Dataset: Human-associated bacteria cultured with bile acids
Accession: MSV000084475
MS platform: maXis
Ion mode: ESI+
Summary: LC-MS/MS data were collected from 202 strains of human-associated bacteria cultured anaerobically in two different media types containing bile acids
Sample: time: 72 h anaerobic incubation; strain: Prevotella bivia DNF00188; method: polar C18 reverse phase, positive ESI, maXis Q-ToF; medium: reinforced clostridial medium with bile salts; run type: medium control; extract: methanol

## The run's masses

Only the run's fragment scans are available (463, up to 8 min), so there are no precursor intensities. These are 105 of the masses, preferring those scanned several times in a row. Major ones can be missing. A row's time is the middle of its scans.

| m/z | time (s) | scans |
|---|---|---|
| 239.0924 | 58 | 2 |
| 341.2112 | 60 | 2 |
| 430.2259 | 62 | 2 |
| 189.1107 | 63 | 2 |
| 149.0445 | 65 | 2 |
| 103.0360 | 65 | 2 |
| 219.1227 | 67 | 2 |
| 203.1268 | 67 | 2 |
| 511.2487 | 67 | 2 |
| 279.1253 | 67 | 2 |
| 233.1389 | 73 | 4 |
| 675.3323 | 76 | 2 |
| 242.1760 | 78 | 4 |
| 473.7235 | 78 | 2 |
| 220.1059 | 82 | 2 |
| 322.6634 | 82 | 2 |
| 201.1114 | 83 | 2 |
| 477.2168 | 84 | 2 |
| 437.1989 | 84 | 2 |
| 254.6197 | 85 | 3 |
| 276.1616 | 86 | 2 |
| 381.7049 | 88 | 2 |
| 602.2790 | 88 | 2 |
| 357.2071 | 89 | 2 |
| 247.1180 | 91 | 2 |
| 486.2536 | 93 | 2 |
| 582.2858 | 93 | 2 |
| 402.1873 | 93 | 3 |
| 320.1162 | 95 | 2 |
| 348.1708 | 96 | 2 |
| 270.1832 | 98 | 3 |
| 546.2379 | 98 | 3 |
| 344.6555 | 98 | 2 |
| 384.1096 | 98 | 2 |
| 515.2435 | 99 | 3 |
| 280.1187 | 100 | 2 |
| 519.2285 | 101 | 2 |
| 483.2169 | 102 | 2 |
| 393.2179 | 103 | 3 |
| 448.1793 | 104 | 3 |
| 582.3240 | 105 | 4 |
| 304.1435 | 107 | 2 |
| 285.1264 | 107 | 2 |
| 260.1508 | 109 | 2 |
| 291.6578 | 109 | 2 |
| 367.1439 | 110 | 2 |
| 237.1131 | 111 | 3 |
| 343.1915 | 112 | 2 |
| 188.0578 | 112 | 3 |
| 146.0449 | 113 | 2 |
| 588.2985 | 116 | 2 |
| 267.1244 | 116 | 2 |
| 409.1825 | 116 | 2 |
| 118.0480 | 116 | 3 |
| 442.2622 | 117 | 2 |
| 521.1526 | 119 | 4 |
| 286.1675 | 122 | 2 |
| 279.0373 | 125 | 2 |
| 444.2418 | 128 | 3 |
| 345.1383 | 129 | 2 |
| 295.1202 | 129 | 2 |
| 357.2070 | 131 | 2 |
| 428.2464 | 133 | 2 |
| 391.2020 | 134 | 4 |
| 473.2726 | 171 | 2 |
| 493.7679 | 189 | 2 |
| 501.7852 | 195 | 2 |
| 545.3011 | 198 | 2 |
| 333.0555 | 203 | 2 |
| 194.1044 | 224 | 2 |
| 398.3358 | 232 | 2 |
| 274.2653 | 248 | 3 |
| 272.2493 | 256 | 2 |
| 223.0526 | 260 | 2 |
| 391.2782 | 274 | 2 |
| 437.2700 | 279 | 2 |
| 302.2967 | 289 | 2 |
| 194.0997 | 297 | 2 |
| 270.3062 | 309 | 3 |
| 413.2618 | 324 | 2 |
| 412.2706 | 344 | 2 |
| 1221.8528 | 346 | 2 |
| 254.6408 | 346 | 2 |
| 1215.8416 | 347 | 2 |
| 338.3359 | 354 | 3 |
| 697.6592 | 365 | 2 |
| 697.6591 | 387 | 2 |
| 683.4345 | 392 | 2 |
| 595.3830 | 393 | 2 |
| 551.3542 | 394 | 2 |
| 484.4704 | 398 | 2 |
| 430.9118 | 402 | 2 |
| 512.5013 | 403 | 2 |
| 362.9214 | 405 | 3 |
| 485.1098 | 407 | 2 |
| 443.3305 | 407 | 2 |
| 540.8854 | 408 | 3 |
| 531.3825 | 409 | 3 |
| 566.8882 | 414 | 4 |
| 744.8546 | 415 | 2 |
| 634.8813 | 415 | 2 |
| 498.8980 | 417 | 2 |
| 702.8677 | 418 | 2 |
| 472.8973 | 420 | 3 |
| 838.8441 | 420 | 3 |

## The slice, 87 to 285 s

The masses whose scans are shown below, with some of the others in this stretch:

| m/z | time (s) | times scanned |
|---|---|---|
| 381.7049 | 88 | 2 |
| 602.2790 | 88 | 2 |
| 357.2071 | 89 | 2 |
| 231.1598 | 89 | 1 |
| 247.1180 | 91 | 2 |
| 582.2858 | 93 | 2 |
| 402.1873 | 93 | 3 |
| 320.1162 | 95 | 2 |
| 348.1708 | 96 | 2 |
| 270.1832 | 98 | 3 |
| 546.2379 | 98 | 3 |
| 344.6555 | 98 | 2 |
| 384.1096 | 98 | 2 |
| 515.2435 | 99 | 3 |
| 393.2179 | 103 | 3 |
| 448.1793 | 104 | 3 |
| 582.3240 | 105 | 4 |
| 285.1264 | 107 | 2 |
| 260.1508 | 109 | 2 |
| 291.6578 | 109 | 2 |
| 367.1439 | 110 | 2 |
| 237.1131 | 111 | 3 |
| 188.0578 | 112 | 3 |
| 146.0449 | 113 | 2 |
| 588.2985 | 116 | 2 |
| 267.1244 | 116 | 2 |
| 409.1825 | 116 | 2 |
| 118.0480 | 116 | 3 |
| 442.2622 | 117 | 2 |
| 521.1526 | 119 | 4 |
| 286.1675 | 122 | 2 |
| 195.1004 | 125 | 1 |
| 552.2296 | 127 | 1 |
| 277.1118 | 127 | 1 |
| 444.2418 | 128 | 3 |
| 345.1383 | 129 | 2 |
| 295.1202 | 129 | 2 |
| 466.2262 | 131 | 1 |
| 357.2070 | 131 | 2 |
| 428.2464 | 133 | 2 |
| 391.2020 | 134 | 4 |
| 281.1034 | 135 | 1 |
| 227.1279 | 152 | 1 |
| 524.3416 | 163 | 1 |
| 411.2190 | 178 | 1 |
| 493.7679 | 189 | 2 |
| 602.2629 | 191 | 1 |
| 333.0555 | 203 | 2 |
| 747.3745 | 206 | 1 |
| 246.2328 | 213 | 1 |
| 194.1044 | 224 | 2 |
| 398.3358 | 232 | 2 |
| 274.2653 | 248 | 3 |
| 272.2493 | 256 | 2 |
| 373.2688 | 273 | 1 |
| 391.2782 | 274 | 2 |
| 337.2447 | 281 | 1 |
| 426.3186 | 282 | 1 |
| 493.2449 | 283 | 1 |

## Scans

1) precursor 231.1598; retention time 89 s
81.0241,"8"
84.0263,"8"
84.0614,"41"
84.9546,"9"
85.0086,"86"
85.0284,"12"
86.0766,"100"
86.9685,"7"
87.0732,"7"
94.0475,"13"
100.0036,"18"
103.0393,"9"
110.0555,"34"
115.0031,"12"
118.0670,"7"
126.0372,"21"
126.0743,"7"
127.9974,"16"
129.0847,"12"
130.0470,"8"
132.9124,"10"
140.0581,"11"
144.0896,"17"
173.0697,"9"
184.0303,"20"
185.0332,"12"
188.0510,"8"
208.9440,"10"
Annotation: By mass alone: 103.0393 C4H7O3+, 85.0284 C4H5O2+.

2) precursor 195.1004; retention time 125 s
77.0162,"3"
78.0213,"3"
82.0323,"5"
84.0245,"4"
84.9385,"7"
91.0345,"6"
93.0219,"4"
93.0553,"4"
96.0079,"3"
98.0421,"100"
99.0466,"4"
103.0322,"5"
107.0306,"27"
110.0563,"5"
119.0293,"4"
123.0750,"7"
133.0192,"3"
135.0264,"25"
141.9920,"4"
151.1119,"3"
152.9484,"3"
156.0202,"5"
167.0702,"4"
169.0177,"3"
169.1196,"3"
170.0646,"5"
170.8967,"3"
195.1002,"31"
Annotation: Tentative composition C11H15O3+. This scan alone may not settle the call. Much of the strong signal is not assigned to this ion.

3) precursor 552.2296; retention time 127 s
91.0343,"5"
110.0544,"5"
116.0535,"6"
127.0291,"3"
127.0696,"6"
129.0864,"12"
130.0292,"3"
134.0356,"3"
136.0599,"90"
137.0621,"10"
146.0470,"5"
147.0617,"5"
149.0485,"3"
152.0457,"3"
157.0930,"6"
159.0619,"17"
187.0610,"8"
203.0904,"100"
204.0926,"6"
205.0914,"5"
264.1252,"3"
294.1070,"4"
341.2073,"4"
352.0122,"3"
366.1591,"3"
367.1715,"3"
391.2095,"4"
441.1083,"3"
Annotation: Tentative composition C23H38NO14+. This scan alone may not settle the call. (p = 0.78).
Assigned peaks: 203.0904 = C9H15O5+; 187.0610 = C8H11O5+; 136.0599 = C4H10NO4+

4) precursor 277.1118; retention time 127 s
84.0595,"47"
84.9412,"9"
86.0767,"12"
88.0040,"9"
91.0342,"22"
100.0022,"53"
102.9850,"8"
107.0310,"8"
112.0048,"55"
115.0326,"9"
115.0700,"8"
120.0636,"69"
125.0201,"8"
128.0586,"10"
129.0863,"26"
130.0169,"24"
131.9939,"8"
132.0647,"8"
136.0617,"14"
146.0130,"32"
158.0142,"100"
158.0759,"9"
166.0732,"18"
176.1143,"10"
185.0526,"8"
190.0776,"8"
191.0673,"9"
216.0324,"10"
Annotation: By mass alone: 132.0647 C5H10NO3+, 100.0022 C3H2NO3+.

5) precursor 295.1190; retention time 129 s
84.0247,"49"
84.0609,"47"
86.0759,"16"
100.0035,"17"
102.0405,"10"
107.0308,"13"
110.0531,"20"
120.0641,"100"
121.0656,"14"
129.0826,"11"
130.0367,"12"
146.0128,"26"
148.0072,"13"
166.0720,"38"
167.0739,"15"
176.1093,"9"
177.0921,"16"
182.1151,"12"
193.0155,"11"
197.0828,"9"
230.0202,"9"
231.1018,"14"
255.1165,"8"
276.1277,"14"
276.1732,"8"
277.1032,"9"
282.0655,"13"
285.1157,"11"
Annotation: Neutral losses: CH2O2 + H2O to 231.1018. By mass alone: 100.0035 C3H2NO3+.

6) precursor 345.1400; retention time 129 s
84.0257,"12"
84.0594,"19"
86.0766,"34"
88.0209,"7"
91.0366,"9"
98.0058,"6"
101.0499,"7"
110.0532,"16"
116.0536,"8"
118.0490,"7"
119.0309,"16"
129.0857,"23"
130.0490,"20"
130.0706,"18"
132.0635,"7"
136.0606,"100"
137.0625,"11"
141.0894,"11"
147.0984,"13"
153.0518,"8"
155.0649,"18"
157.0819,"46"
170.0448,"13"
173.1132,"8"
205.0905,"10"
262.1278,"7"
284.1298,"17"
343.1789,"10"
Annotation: By mass alone: 130.0490 C5H8NO3+, 118.0490 C4H8NO3+.

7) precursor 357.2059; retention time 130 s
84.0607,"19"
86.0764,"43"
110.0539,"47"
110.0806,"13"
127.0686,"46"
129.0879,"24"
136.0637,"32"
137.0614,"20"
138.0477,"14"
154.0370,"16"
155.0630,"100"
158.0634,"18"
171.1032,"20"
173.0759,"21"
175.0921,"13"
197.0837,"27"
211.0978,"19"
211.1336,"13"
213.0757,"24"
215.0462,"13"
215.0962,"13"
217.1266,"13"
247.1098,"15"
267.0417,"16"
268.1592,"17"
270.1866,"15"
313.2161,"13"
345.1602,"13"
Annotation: Neutral losses: CO2 to 313.2161.

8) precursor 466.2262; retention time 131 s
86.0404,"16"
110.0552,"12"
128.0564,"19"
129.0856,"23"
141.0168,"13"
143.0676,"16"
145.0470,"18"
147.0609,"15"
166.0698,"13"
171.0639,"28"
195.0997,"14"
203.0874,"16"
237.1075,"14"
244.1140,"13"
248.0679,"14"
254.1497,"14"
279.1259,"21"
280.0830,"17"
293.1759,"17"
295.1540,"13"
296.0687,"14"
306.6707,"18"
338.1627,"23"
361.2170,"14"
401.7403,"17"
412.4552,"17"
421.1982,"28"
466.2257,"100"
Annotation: Ion C19H33N5NaO7+, likely [M+Na]+ of C19H33N5O7; structure open. This ion alone may not settle the call. (p = 0.76).
Assigned peaks: 466.2257 = C19H33N5NaO7+ precursor; 280.0830 = C13H14NO6+; 254.1497 = C12H20N3O3+; 237.1075 = C8H17N2O6+; 195.0997 = C9H16NaO3+; 171.0639 = C7H8N4Na+; 145.0470 = C4H10NaO4+; 143.0676 = C5H12NaO3+

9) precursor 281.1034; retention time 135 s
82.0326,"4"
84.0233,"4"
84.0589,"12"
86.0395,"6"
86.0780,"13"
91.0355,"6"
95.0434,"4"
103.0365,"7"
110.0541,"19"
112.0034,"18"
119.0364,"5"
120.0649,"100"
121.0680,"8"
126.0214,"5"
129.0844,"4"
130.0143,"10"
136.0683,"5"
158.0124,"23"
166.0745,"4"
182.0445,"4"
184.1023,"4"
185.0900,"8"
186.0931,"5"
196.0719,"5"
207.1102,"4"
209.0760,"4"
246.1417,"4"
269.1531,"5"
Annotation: No annotation.

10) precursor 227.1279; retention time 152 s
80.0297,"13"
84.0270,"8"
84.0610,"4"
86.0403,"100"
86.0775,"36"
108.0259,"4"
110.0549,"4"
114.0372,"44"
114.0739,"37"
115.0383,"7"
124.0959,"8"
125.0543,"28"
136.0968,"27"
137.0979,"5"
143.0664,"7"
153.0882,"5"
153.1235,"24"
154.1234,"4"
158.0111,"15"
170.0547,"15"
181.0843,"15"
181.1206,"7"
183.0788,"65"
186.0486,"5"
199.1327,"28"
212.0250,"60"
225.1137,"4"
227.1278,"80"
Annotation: Neutral losses: CO to 199.1327.

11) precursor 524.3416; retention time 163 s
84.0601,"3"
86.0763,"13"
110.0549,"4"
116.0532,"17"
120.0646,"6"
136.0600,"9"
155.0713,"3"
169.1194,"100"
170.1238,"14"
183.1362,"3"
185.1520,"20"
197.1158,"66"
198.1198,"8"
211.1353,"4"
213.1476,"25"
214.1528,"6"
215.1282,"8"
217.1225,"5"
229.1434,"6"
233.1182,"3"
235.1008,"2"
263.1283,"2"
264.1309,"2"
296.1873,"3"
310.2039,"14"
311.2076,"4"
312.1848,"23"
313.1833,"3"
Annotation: Tentative composition C26H46N5O6+. This scan alone may not settle the call.

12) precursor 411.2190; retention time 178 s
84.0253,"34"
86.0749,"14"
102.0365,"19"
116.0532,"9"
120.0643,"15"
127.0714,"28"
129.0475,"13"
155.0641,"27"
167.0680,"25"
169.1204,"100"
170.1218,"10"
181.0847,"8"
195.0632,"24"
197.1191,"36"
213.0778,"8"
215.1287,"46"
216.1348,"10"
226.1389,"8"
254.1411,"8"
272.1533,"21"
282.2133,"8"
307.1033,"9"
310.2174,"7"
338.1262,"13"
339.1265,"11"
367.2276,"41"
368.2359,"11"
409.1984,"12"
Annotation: Ion C23H28FN4O2+, likely [M+H]+ of C23H27FN4O2; structure open. This scan alone may not settle the call. (p = 0.82).
Assigned peaks: 367.2276 = C22H28FN4+ (loss of CO2); 339.1265 = C18H16FN4O2+ (loss of C5H12); 310.2174 = C21H28NO+; 272.1533 = C16H20N2O2+•; 215.1287 = C12H15N4+; 197.1191 = C9H14FN4+; 167.0680 = C7H9N3O2+•; 84.0253 = C4H3FN+
Chance of each structure for C23H27FN4O2 [M+H]+: Famitinib, CCN(CC)CCN1CCc2[nH]c(C=C3C(=O)Nc4ccc(F)cc43)c(C)c2C1=O, p=37%; not listed, p=63%

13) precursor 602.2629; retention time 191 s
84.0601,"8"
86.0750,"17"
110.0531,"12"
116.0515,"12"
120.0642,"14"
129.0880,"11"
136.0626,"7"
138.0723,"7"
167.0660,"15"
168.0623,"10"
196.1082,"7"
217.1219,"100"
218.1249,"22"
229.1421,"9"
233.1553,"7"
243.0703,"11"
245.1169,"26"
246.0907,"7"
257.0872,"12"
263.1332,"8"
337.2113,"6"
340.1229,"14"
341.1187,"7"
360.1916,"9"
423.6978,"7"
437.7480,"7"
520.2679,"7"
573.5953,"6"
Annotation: Ion C29H40N5O7S+, likely [M+H]+ of C29H39N5O7S; structure open. This scan alone may not settle the call. (p = 0.87).
Assigned peaks: 337.2113 = C18H29N2O4+; 263.1332 = C13H19N4S+; 257.0872 = C9H13N4O5+; 245.1169 = C15H17O3+; 243.0703 = C12H11N4S+; 217.1219 = C14H17O2+; 196.1082 = C9H14N3O2+; 168.0623 = C3H10N3O5+; 167.0660 = C4H11N2O5+; 136.0626 = C5H6N5+
Chance of each structure for C29H39N5O7S [M+H]+: CSCCC(NC(=O)C1CCC(=O)N1)C(=O)N1CCCC1C(=O)NC(Cc1ccccc1)C(=O)N1CCCC1C(=O)O (in silico), p=18%; not listed, p=82%

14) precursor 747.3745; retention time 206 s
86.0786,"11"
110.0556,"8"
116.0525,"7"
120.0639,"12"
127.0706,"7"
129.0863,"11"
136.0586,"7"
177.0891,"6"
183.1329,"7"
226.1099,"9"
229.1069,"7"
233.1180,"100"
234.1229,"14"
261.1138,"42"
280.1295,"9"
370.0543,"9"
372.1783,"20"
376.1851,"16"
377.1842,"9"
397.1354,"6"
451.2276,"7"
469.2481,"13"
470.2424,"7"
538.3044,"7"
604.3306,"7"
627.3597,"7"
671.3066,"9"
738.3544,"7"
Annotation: Tentative composition C39H51N6O9+. This scan alone may not settle the call. (p = 0.73).
Assigned peaks: 671.3066 = C37H43N4O8+ (loss of C2H8N2O); 469.2481 = C30H33N2O3+; 280.1295 = C13H18N3O4+; 233.1180 = C14H17O3+; 229.1069 = C11H17O5+; 177.0891 = C7H9N6+

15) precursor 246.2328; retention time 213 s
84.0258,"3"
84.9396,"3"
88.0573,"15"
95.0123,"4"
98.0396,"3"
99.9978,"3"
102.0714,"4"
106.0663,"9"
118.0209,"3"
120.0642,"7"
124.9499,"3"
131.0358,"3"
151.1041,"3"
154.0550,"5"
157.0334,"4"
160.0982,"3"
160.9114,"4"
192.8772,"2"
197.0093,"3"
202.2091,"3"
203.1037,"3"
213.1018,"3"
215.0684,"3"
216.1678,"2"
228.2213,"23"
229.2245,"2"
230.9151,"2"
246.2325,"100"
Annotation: Neutral losses: H2O to 228.2213.

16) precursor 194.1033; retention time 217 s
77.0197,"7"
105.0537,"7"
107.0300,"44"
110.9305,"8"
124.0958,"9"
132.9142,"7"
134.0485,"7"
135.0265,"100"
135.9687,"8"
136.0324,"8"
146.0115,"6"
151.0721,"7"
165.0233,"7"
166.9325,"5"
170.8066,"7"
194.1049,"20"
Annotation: Tentative composition C8H12N5O+. This scan alone may not settle the call. Much of the strong signal is not assigned to this ion.

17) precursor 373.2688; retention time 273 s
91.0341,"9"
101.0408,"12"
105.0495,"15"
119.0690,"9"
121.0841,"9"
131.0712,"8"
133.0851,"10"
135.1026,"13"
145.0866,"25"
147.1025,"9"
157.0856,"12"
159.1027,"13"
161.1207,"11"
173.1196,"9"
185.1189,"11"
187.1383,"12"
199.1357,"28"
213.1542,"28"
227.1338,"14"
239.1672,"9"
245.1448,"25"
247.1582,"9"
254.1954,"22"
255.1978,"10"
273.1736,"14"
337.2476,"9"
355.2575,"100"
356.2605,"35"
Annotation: Neutral losses: H2O to 355.2575. By mass alone: 147.1025 C7H15O3+, 145.0866 C7H13O3+, 131.0712 C6H11O3+.

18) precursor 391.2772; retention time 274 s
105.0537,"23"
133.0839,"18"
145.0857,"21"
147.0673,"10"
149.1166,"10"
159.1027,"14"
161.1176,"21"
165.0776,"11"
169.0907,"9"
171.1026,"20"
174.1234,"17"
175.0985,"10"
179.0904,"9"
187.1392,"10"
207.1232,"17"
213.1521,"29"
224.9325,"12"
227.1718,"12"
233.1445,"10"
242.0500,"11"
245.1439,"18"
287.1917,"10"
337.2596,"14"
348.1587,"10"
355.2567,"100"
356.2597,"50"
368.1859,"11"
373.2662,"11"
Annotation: Neutral losses: H2O to 373.2662, 2 H2O to 355.2567. By mass alone: 174.1234 C7H16N3O2+, 161.1176 C8H17O3+, 149.1166 C7H17O3+, 105.0537 C4H9O3+.

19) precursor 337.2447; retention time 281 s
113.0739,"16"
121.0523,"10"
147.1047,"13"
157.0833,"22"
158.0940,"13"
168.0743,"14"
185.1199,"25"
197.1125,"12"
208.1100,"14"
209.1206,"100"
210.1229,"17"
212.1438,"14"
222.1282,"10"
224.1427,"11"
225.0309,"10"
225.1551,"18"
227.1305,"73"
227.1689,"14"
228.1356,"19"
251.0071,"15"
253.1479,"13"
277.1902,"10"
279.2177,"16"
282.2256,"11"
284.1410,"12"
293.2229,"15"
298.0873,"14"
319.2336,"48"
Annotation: Neutral losses: H2O to 319.2336.

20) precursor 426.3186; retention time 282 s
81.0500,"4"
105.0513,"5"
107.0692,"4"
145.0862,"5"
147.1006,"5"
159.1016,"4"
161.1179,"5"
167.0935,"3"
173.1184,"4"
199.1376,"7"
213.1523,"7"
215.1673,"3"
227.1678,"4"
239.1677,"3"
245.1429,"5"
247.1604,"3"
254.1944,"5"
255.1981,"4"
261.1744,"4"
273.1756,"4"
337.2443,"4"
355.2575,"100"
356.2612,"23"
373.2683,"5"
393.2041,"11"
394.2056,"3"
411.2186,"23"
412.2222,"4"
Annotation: By mass alone: 161.1179 C8H17O3+, 145.0862 C7H13O3+.

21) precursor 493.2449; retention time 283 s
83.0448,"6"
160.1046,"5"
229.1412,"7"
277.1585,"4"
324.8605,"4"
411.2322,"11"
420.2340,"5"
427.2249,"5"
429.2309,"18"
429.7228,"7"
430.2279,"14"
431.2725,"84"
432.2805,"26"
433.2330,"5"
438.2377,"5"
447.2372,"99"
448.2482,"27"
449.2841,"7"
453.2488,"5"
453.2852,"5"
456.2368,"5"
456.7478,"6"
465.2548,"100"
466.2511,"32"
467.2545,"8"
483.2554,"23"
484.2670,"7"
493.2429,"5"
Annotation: Tentative composition C27H33N4O5+. This scan alone may not settle the call.

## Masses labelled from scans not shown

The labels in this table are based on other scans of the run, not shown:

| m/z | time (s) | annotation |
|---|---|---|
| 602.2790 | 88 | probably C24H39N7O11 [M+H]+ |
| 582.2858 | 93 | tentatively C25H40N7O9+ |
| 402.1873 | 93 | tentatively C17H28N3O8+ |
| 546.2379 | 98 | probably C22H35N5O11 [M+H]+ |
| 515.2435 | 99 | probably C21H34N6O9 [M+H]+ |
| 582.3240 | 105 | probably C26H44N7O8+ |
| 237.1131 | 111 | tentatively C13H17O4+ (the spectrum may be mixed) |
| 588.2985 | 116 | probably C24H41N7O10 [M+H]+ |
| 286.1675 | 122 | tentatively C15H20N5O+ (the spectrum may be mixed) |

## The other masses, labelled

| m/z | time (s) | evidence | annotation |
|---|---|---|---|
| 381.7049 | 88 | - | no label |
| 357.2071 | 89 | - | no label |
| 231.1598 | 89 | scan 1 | no label |
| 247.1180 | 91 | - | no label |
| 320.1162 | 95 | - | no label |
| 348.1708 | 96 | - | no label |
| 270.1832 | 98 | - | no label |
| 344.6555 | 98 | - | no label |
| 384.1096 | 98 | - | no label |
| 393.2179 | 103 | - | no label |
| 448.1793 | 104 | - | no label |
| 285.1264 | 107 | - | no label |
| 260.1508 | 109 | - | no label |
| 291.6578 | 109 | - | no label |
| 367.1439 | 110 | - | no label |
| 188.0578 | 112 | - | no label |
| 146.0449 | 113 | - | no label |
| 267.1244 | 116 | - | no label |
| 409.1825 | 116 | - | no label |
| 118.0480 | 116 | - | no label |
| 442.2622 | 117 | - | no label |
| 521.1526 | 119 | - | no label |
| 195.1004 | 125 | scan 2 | tentatively C11H15O3+ (the spectrum may be mixed) |
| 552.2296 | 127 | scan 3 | tentatively C23H38NO14+ |
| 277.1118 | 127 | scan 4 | no label |
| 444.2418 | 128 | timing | probably [M+H]+ of the molecule that gives 466.2262 (C19H33N5O7) |
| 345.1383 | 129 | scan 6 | no label |
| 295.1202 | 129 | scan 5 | no label |
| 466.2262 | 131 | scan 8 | probably C19H33N5O7 [M+Na]+ |
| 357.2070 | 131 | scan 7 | no label |
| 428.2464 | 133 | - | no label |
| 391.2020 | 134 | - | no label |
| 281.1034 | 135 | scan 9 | no label |
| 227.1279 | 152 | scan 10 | no label |
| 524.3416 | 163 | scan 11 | tentatively C26H46N5O6+ |
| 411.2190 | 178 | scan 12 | probably C23H27FN4O2 [M+H]+ |
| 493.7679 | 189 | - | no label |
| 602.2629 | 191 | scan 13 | probably C29H39N5O7S [M+H]+ |
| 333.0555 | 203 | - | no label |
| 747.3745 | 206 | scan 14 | tentatively C39H51N6O9+ |
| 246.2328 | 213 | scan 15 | no label |
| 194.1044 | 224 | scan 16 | tentatively C8H12N5O+ (the spectrum may be mixed) |
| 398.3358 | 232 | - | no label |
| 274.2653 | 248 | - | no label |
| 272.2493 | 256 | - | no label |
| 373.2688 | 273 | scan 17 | no label |
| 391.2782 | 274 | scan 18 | no label |
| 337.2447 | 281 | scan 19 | no label |
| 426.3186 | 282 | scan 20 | no label |
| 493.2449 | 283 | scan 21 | tentatively C27H33N4O5+ |

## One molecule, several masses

- At 131 s, 2 masses probably come from one molecule, C19H33N5O7: 466.2262 [M+Na]+ and 444.2418 [M+H]+.